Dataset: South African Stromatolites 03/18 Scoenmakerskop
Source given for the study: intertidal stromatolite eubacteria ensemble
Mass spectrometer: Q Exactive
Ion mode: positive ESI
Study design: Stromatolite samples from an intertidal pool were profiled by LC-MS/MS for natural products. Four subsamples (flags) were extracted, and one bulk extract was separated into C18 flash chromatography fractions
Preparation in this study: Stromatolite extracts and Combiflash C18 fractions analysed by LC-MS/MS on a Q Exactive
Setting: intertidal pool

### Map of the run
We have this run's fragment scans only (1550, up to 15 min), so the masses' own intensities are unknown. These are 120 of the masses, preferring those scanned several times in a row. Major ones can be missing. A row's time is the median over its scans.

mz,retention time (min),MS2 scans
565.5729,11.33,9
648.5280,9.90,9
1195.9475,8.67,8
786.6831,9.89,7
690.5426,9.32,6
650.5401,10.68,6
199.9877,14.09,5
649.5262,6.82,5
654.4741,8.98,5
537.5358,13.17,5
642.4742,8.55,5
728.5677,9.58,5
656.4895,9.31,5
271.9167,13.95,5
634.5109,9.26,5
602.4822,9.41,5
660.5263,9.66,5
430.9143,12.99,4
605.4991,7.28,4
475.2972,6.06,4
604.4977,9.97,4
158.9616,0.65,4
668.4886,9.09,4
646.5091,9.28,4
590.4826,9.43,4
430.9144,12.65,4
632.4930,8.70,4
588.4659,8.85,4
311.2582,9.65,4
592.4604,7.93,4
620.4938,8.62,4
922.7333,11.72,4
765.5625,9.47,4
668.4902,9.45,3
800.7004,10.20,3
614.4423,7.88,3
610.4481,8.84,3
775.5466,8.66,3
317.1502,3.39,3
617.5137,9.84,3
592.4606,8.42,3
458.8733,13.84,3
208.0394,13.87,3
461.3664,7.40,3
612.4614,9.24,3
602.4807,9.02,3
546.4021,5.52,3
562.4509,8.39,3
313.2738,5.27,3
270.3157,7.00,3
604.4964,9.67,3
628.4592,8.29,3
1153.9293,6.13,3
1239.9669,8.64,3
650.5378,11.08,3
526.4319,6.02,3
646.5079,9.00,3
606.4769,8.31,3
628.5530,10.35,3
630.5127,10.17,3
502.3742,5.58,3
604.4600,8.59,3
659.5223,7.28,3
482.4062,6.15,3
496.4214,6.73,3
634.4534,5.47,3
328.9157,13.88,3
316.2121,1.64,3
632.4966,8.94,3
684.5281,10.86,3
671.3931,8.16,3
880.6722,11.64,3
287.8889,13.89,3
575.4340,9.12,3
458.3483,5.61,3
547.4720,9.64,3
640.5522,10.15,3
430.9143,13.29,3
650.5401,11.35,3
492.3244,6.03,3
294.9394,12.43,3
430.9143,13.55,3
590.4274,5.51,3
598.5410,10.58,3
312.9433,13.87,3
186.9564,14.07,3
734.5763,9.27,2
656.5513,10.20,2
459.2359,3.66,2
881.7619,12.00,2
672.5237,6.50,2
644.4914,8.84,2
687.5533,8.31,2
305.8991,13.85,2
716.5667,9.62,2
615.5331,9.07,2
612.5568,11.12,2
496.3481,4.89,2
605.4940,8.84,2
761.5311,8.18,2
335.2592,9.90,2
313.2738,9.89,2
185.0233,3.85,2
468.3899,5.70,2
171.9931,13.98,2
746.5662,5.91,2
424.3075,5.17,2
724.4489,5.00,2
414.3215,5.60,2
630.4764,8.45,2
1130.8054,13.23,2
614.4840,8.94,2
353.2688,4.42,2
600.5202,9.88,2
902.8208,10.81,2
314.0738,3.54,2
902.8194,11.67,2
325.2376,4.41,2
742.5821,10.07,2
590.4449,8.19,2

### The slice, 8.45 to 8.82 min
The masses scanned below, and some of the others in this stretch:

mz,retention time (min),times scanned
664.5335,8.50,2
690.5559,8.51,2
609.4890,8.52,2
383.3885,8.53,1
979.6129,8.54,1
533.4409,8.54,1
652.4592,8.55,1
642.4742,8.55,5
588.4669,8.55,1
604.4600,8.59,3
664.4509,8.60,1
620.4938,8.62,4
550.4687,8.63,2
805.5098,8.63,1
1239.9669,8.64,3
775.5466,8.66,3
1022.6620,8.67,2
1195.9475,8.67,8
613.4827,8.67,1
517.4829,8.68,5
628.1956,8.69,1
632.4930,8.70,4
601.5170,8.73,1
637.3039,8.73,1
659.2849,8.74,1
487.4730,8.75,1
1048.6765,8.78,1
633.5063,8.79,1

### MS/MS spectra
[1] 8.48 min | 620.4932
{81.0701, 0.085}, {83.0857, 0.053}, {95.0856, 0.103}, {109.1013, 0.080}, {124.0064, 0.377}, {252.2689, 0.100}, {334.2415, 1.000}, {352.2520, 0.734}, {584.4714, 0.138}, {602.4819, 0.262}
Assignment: Tentatively Sulfobacin A, CC(C)CCCCCCCCCCCC(O)CC(=O)NC(CS(=O)(=O)O)C(O)CCCCCCCCCCCC(C)C or a related isomer (C34H69NO6S, [M+H]+). Likely class: Fatty Acyls.
Peak formulas, by exact mass: 602.4819 = C34H68NO5S+ (loss of H2O) | 584.4714 = C34H66NO4S+ (loss of 2 H2O) | 352.2520 = C17H38NO4S+ | 334.2415 = C17H36NO3S+ | 252.2689 = C17H34N+ | 124.0064 = C2H6NO3S+ | 109.1013 = C8H13+ | 95.0856 = C7H11+ | 83.0857 = C6H11+ | 81.0701 = C6H9+

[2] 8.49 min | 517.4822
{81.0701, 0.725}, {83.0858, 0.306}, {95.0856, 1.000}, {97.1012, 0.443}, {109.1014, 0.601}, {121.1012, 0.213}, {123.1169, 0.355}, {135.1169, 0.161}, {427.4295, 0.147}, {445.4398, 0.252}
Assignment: Likely formula C31H64O5 ([M+H]+, ion C31H65O5+). Likely class: Fatty Acyls.
Peak formulas, by exact mass: 445.4398 = C31H57O+ | 427.4295 = C31H55+ | 135.1169 = C10H15+ | 109.1014 = C8H13+ | 97.1012 = C7H13+ | 95.0856 = C7H11+ | 83.0858 = C6H11+ | 81.0701 = C6H9+

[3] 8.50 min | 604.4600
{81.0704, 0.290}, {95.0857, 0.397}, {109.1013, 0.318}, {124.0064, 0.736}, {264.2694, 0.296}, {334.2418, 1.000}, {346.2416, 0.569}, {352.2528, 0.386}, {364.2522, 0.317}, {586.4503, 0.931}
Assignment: Likely formula C33H65NO6S ([M+H]+, ion C33H66NO6S+). Likely class: Fatty Acyls.
Peak formulas, by exact mass: 586.4503 = C33H64NO5S+ (loss of H2O) | 364.2522 = C18H38NO4S+ | 352.2528 = C17H38NO4S+ | 346.2416 = C18H36NO3S+ | 334.2418 = C17H36NO3S+ | 264.2694 = C18H34N+ | 124.0064 = C2H6NO3S+ | 109.1013 = C8H13+ | 95.0857 = C7H11+ | 81.0704 = C6H9+

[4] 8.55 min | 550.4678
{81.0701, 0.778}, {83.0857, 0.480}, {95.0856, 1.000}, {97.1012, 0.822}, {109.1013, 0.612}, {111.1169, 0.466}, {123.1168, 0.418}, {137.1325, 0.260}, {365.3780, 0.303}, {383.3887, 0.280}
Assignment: Likely formula C30H60O7 ([M+NH4]+, ion C30H64NO7+). Likely class: Fatty Acyls.
Peak formulas, by exact mass: 383.3887 = C25H51O2+ | 137.1325 = C10H17+ | 111.1169 = C8H15+ | 109.1013 = C8H13+ | 97.1012 = C7H13+ | 95.0856 = C7H11+ | 83.0857 = C6H11+ | 81.0701 = C6H9+

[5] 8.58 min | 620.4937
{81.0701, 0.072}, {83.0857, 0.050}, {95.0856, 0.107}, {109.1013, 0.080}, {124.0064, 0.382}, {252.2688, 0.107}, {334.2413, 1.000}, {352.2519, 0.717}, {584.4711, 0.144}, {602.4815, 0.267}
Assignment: Tentatively Sulfobacin A, CC(C)CCCCCCCCCCCC(O)CC(=O)NC(CS(=O)(=O)O)C(O)CCCCCCCCCCCC(C)C or a related isomer (C34H69NO6S, [M+H]+). Likely class: Fatty Acyls.
Peak formulas, by exact mass: 602.4815 = C34H68NO5S+ (loss of H2O) | 584.4711 = C34H66NO4S+ (loss of 2 H2O) | 352.2519 = C17H38NO4S+ | 334.2413 = C17H36NO3S+ | 252.2688 = C17H34N+ | 124.0064 = C2H6NO3S+ | 109.1013 = C8H13+ | 95.0856 = C7H11+ | 83.0857 = C6H11+ | 81.0701 = C6H9+

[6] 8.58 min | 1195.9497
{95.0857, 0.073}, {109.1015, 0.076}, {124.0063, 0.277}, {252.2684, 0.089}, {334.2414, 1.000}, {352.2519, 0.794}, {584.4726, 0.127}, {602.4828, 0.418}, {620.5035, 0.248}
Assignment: Small ions: 109.1015 C8H13+, 95.0857 C7H11+.

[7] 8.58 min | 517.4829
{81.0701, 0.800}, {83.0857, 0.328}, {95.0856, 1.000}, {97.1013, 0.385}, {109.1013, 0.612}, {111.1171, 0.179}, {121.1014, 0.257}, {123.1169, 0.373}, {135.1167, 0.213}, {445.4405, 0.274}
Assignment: Likely formula C31H64O5 ([M+H]+, ion C31H65O5+).
Peak formulas, by exact mass: 445.4405 = C31H57O+ | 135.1167 = C10H15+ | 111.1171 = C8H15+ | 109.1013 = C8H13+ | 97.1013 = C7H13+ | 95.0856 = C7H11+ | 83.0857 = C6H11+ | 81.0701 = C6H9+

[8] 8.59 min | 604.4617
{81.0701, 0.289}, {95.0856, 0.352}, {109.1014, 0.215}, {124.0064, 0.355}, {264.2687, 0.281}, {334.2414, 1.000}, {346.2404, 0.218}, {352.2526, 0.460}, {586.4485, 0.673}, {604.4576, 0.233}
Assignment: Likely formula C33H65NO6S ([M+H]+, ion C33H66NO6S+).
Peak formulas, by exact mass: 604.4576 = C33H66NO6S+ precursor | 586.4485 = C33H64NO5S+ (loss of H2O) | 352.2526 = C17H38NO4S+ | 346.2404 = C18H36NO3S+ | 334.2414 = C17H36NO3S+ | 264.2687 = C18H34N+ | 124.0064 = C2H6NO3S+ | 109.1014 = C8H13+ | 95.0856 = C7H11+ | 81.0701 = C6H9+

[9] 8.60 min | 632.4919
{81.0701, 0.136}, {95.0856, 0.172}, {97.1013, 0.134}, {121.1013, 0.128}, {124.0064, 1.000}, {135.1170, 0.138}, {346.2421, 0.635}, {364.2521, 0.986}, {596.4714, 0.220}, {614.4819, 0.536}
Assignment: Likely formula C35H69NO6S ([M+H]+, ion C35H70NO6S+).
Chance of each structure for C35H69NO6S [M+H]+: CC(C)CCCCCCCCCCC=CC(O)C(CS(=O)(=O)O)NC(=O)CC(O)CCCCCCCCCCCC(C)C (in silico): 0.07 | CCCCCCCCCCCCCC=CC(O)C(CS(=O)(=O)O)NC(=O)C(O)CCCCCCCCCCCCCCC: 0.05 | none of these: 0.88
Peak formulas, by exact mass: 614.4819 = C35H68NO5S+ (loss of H2O) | 596.4714 = C35H66NO4S+ (loss of 2 H2O) | 364.2521 = C18H38NO4S+ | 346.2421 = C18H36NO3S+ | 135.1170 = C10H15+ | 124.0064 = C2H6NO3S+ | 97.1013 = C7H13+ | 95.0856 = C7H11+ | 81.0701 = C6H9+

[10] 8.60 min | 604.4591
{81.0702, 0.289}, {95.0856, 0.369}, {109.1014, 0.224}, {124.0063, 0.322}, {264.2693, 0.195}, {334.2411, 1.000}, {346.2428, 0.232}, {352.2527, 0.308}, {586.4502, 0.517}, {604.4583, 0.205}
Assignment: Likely formula C33H65NO6S ([M+H]+, ion C33H66NO6S+). Likely class: Fatty Acyls.
Chance of each structure for C33H65NO6S [M+H]+: CCCCCCCCC=CCCCCC(O)C(=O)NC(CS(=O)(=O)O)C(O)CCCCCCCCCCCCCC: 0.12 | none of these: 0.88
Peak formulas, by exact mass: 604.4583 = C33H66NO6S+ precursor | 586.4502 = C33H64NO5S+ (loss of H2O) | 352.2527 = C17H38NO4S+ | 346.2428 = C18H36NO3S+ | 334.2411 = C17H36NO3S+ | 264.2693 = C18H34N+ | 124.0063 = C2H6NO3S+ | 109.1014 = C8H13+ | 95.0856 = C7H11+ | 81.0702 = C6H9+

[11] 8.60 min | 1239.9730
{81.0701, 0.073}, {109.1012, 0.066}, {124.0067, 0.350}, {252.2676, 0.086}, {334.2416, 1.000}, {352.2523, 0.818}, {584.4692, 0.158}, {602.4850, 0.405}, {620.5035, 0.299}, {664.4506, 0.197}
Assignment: Likely formula C34H69NO6S ([2M+H]+, ion C68H139N2O12S2+). Likely class: Fatty Acyls. Another ion of the same compound would help confirm this.
Peak formulas, by exact mass: 352.2523 = C17H38NO4S+ | 334.2416 = C17H36NO3S+ | 124.0067 = C2H6NO3S+ | 109.1012 = C8H13+ | 81.0701 = C6H9+

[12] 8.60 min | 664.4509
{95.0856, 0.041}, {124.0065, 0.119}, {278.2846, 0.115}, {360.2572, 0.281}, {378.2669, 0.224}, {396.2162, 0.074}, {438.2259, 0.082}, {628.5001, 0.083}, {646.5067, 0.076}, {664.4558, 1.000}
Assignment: Small ions: 95.0856 C7H11+.

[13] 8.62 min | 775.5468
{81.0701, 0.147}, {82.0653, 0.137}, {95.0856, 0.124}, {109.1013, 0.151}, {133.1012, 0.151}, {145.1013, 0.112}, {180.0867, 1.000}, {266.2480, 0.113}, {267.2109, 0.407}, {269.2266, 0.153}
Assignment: Tentative composition C42H80O10P+. Another ion of the same compound would help confirm this.
Peak formulas, by exact mass: 269.2266 = C20H29+ | 267.2109 = C20H27+ | 145.1013 = C11H13+ | 133.1012 = C10H13+ | 109.1013 = C8H13+ | 95.0856 = C7H11+ | 81.0701 = C6H9+

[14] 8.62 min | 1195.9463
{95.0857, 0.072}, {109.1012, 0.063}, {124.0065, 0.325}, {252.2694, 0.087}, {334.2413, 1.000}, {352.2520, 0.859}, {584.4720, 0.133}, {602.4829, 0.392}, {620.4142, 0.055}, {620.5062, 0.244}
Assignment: Small ions: 109.1012 C8H13+, 95.0857 C7H11+.

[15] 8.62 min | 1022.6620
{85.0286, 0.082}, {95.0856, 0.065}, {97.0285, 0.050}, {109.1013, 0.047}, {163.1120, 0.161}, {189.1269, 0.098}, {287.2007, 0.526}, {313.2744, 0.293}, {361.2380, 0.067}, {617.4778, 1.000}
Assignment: Tentative composition C52H96NO18+.
Peak formulas, by exact mass: 617.4778 = C38H65O6+ | 361.2380 = C22H33O4+ | 313.2744 = C19H37O3+ | 287.2007 = C19H27O2+ | 189.1269 = C13H17O+ | 163.1120 = C11H15O+ | 109.1013 = C8H13+ | 97.0285 = C5H5O2+ | 95.0856 = C7H11+ | 85.0286 = C4H5O2+

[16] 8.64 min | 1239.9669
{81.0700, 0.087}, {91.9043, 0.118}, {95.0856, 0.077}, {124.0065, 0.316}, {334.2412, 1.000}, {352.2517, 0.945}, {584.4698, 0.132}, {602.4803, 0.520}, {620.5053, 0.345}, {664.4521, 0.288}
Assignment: Small ions: 95.0856 C7H11+, 81.0700 C6H9+.

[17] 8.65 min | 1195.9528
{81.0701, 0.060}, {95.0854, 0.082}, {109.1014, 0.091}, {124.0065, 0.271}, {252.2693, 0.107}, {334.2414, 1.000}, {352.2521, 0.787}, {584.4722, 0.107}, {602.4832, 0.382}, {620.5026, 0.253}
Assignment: Small ions: 109.1014 C8H13+, 95.0854 C7H11+, 81.0701 C6H9+.

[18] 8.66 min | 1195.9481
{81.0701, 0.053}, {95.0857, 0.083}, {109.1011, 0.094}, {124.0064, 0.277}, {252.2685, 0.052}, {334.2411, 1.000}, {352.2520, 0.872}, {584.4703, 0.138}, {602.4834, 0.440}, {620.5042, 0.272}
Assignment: Small ions: 109.1011 C8H13+, 95.0857 C7H11+, 81.0701 C6H9+.

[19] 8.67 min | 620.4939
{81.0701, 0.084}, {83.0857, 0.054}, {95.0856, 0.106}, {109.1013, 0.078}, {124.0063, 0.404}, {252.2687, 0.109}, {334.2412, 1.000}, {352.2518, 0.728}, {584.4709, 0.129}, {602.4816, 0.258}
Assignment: Tentatively Sulfobacin A, CC(C)CCCCCCCCCCCC(O)CC(=O)NC(CS(=O)(=O)O)C(O)CCCCCCCCCCCC(C)C or a related isomer (C34H69NO6S, [M+H]+).
Peak formulas, by exact mass: 602.4816 = C34H68NO5S+ (loss of H2O) | 584.4709 = C34H66NO4S+ (loss of 2 H2O) | 352.2518 = C17H38NO4S+ | 334.2412 = C17H36NO3S+ | 252.2687 = C17H34N+ | 124.0063 = C2H6NO3S+ | 109.1013 = C8H13+ | 95.0856 = C7H11+ | 83.0857 = C6H11+ | 81.0701 = C6H9+

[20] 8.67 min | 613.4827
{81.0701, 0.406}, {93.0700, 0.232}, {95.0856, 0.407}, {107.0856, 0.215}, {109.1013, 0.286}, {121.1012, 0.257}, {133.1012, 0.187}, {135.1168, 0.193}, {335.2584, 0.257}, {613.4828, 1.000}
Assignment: The ion is C39H65O5+.
Peak formulas, by exact mass: 613.4828 = C39H65O5+ precursor | 335.2584 = C21H35O3+ | 135.1168 = C10H15+ | 133.1012 = C10H13+ | 109.1013 = C8H13+ | 107.0856 = C8H11+ | 95.0856 = C7H11+ | 93.0700 = C7H9+ | 81.0701 = C6H9+

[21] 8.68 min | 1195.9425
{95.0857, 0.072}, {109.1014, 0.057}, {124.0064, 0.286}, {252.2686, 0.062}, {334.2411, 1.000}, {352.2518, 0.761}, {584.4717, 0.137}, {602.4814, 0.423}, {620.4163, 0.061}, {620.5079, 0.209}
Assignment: Small ions: 109.1014 C8H13+, 95.0857 C7H11+.

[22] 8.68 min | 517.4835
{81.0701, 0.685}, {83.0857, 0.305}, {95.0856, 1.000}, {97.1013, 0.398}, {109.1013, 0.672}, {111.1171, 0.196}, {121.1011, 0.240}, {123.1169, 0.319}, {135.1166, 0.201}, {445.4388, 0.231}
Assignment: Likely formula C31H64O5 ([M+H]+, ion C31H65O5+).
Peak formulas, by exact mass: 135.1166 = C10H15+ | 111.1171 = C8H15+ | 109.1013 = C8H13+ | 97.1013 = C7H13+ | 95.0856 = C7H11+ | 83.0857 = C6H11+ | 81.0701 = C6H9+

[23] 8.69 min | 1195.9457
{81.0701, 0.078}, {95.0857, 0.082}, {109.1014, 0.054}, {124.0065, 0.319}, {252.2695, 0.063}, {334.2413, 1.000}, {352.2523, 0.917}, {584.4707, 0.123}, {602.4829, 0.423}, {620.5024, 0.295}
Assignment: Small ions: 109.1014 C8H13+, 95.0857 C7H11+, 81.0701 C6H9+.

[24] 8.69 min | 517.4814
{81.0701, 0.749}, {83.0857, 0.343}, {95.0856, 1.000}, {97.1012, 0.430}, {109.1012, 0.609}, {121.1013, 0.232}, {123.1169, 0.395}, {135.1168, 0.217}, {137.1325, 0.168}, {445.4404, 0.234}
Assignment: Likely formula C31H64O5 ([M+H]+, ion C31H65O5+).
Peak formulas, by exact mass: 445.4404 = C31H57O+ | 137.1325 = C10H17+ | 135.1168 = C10H15+ | 109.1012 = C8H13+ | 97.1012 = C7H13+ | 95.0856 = C7H11+ | 83.0857 = C6H11+ | 81.0701 = C6H9+

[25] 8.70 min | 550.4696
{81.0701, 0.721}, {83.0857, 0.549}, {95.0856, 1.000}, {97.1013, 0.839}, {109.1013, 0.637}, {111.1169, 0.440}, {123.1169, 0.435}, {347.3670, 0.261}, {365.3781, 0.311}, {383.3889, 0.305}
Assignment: Likely formula C30H60O7 ([M+NH4]+, ion C30H64NO7+).
Peak formulas, by exact mass: 383.3889 = C25H51O2+ | 111.1169 = C8H15+ | 109.1013 = C8H13+ | 97.1013 = C7H13+ | 95.0856 = C7H11+ | 83.0857 = C6H11+ | 81.0701 = C6H9+

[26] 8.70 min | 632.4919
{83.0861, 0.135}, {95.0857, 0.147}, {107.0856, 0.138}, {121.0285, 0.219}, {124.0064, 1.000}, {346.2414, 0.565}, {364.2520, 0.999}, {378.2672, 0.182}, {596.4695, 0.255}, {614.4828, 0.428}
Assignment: Likely formula C35H69NO6S ([M+H]+, ion C35H70NO6S+).
Chance of each structure for C35H69NO6S [M+H]+: CC(C)CCCCCCCCCCC=CC(O)C(CS(=O)(=O)O)NC(=O)CC(O)CCCCCCCCCCCC(C)C (in silico): 0.07 | CCCCCCCCCCCCCC=CC(O)C(CS(=O)(=O)O)NC(=O)C(O)CCCCCCCCCCCCCCC: 0.05 | none of these: 0.88
Peak formulas, by exact mass: 614.4828 = C35H68NO5S+ (loss of H2O) | 596.4695 = C35H66NO4S+ (loss of 2 H2O) | 378.2672 = C19H40NO4S+ | 364.2520 = C18H38NO4S+ | 346.2414 = C18H36NO3S+ | 124.0064 = C2H6NO3S+ | 121.0285 = C7H5O2+ | 107.0856 = C8H11+ | 95.0857 = C7H11+ | 83.0861 = C6H11+

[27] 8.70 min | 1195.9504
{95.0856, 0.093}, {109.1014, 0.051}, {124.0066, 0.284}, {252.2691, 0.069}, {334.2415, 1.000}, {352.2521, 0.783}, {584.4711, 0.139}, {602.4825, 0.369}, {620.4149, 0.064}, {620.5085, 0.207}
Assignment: Small ions: 109.1014 C8H13+, 95.0856 C7H11+.

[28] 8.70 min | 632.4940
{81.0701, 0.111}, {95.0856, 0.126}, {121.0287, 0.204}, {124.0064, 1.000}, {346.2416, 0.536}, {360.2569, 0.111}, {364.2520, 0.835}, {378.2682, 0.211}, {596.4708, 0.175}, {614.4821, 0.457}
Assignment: Likely formula C35H69NO6S ([M+H]+, ion C35H70NO6S+). This scan alone may not settle the call.
Chance of each structure for C35H69NO6S [M+H]+: CC(C)CCCCCCCCCCC=CC(O)C(CS(=O)(=O)O)NC(=O)CC(O)CCCCCCCCCCCC(C)C (in silico): 0.06 | CCCCCCCCCCCCCC=CC(O)C(CS(=O)(=O)O)NC(=O)C(O)CCCCCCCCCCCCCCC: 0.04 | none of these: 0.90
Peak formulas, by exact mass: 614.4821 = C35H68NO5S+ (loss of H2O) | 596.4708 = C35H66NO4S+ (loss of 2 H2O) | 378.2682 = C19H40NO4S+ | 364.2520 = C18H38NO4S+ | 360.2569 = C19H38NO3S+ | 346.2416 = C18H36NO3S+ | 124.0064 = C2H6NO3S+ | 121.0287 = C7H5O2+ | 95.0856 = C7H11+ | 81.0701 = C6H9+

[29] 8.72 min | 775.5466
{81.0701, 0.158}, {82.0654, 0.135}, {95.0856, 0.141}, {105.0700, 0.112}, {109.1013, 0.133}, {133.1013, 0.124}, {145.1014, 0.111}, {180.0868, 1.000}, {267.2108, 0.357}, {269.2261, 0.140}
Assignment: Small ions: 145.1014 C11H13+, 133.1013 C10H13+, 109.1013 C8H13+, 105.0700 C8H9+, 95.0856 C7H11+, 82.0654 C5H8N+, 81.0701 C6H9+.

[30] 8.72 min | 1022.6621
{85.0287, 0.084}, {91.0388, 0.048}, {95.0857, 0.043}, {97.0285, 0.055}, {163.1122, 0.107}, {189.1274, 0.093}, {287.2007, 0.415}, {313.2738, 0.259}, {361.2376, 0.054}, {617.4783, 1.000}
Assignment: Tentative composition C52H96NO18+.
Peak formulas, by exact mass: 617.4783 = C38H65O6+ | 361.2376 = C22H33O4+ | 313.2738 = C19H37O3+ | 287.2007 = C19H27O2+ | 189.1274 = C13H17O+ | 163.1122 = C11H15O+ | 97.0285 = C5H5O2+ | 95.0857 = C7H11+ | 91.0388 = C3H7O3+ | 85.0287 = C4H5O2+

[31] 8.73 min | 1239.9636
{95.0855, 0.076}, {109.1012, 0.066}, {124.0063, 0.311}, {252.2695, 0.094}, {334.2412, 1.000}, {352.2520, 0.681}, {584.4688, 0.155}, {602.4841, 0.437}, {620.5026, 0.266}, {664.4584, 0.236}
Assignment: Small ions: 109.1012 C8H13+, 95.0855 C7H11+.

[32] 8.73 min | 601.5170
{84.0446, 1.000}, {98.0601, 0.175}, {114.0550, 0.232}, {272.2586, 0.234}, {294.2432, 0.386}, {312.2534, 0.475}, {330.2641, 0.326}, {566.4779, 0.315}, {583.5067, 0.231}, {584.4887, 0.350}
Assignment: Level 4: C34H69N2O6+.
Peak formulas, by exact mass: 584.4887 = C34H66NO6+ (loss of NH3) | 583.5067 = C34H67N2O5+ (loss of H2O) | 566.4779 = C34H64NO5+ (loss of H2O + NH3) | 330.2641 = C18H36NO4+ | 312.2534 = C18H34NO3+ | 294.2432 = C18H32NO2+ | 272.2586 = C16H34NO2+ | 114.0550 = C5H8NO2+ | 98.0601 = C5H8NO+ | 84.0446 = C4H6NO+

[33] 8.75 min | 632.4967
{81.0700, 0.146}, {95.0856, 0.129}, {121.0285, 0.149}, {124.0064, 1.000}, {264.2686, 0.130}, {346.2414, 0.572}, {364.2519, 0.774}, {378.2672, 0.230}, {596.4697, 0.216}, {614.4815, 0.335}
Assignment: Small ions: 95.0856 C7H11+, 81.0700 C6H9+.

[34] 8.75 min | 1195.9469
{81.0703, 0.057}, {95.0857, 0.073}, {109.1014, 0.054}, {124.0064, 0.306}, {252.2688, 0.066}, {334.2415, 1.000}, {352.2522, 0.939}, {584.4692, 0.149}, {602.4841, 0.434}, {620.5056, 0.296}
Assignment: Small ions: 109.1014 C8H13+, 95.0857 C7H11+, 81.0703 C6H9+.

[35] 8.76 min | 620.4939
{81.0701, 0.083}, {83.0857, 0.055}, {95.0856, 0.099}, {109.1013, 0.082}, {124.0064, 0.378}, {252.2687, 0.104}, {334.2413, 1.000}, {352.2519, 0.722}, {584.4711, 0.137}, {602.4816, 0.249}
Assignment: Tentatively Sulfobacin A, CC(C)CCCCCCCCCCCC(O)CC(=O)NC(CS(=O)(=O)O)C(O)CCCCCCCCCCCC(C)C or a related isomer (C34H69NO6S, [M+H]+).
Peak formulas, by exact mass: 602.4816 = C34H68NO5S+ (loss of H2O) | 584.4711 = C34H66NO4S+ (loss of 2 H2O) | 352.2519 = C17H38NO4S+ | 334.2413 = C17H36NO3S+ | 252.2687 = C17H34N+ | 124.0064 = C2H6NO3S+ | 109.1013 = C8H13+ | 95.0856 = C7H11+ | 83.0857 = C6H11+ | 81.0701 = C6H9+

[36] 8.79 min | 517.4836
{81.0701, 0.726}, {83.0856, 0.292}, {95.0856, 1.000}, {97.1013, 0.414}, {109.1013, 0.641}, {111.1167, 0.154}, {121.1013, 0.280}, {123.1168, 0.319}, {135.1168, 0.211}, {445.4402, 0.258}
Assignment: Likely formula C31H64O5 ([M+H]+, ion C31H65O5+).
Peak formulas, by exact mass: 445.4402 = C31H57O+ | 135.1168 = C10H15+ | 111.1167 = C8H15+ | 109.1013 = C8H13+ | 97.1013 = C7H13+ | 95.0856 = C7H11+ | 83.0856 = C6H11+ | 81.0701 = C6H9+

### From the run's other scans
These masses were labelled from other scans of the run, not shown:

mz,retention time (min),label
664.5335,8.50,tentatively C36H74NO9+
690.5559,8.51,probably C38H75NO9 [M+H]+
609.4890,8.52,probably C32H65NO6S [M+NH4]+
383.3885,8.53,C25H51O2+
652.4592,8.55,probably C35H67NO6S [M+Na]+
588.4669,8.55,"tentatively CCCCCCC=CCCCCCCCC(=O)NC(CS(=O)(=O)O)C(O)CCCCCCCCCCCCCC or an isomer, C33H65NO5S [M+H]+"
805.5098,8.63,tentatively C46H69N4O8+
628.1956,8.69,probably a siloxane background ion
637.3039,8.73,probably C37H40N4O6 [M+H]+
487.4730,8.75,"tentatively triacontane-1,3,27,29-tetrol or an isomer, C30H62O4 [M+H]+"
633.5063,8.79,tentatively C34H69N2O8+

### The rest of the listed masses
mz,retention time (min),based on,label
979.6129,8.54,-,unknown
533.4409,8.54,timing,probably [M+H]+ of the molecule that gives 550.4687 (C30H60O7)
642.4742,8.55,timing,probably [M+Na]+ of the molecule that gives 620.4938 (tentatively Sulfobacin A or an isomer)
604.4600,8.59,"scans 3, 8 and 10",probably C33H65NO6S [M+H]+
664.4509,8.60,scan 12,unknown
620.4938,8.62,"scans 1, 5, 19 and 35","tentatively Sulfobacin A or an isomer, C34H69NO6S [M+H]+"
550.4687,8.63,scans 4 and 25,probably C30H60O7 [M+NH4]+
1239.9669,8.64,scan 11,probably C34H69NO6S [2M+H]+
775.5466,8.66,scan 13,tentatively C42H80O10P+
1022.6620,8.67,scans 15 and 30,tentatively C52H96NO18+
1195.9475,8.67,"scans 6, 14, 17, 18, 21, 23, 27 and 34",unknown
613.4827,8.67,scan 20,C39H65O5+
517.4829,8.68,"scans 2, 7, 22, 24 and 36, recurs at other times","probably C31H64O5 [M+H]+ (perhaps background, or a peak's tail)"
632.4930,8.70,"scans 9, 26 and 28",probably C35H69NO6S [M+H]+
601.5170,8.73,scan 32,C34H69N2O6+
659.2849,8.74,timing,probably [M+Na]+ of the molecule that gives 637.3039 (C37H40N4O6)
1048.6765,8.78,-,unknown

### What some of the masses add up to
- At 8.62 min, 2 masses probably come from one molecule, tentatively Sulfobacin A or an isomer (C34H69NO6S): 620.4938 [M+H]+ and 642.4742 [M+Na]+.
- At 8.63 min, 2 masses probably come from one molecule, C30H60O7: 550.4687 [M+NH4]+ and 533.4409 [M+H]+.
- At 8.73 min, 2 masses probably come from one molecule, C37H40N4O6: 637.3039 [M+H]+ and 659.2849 [M+Na]+.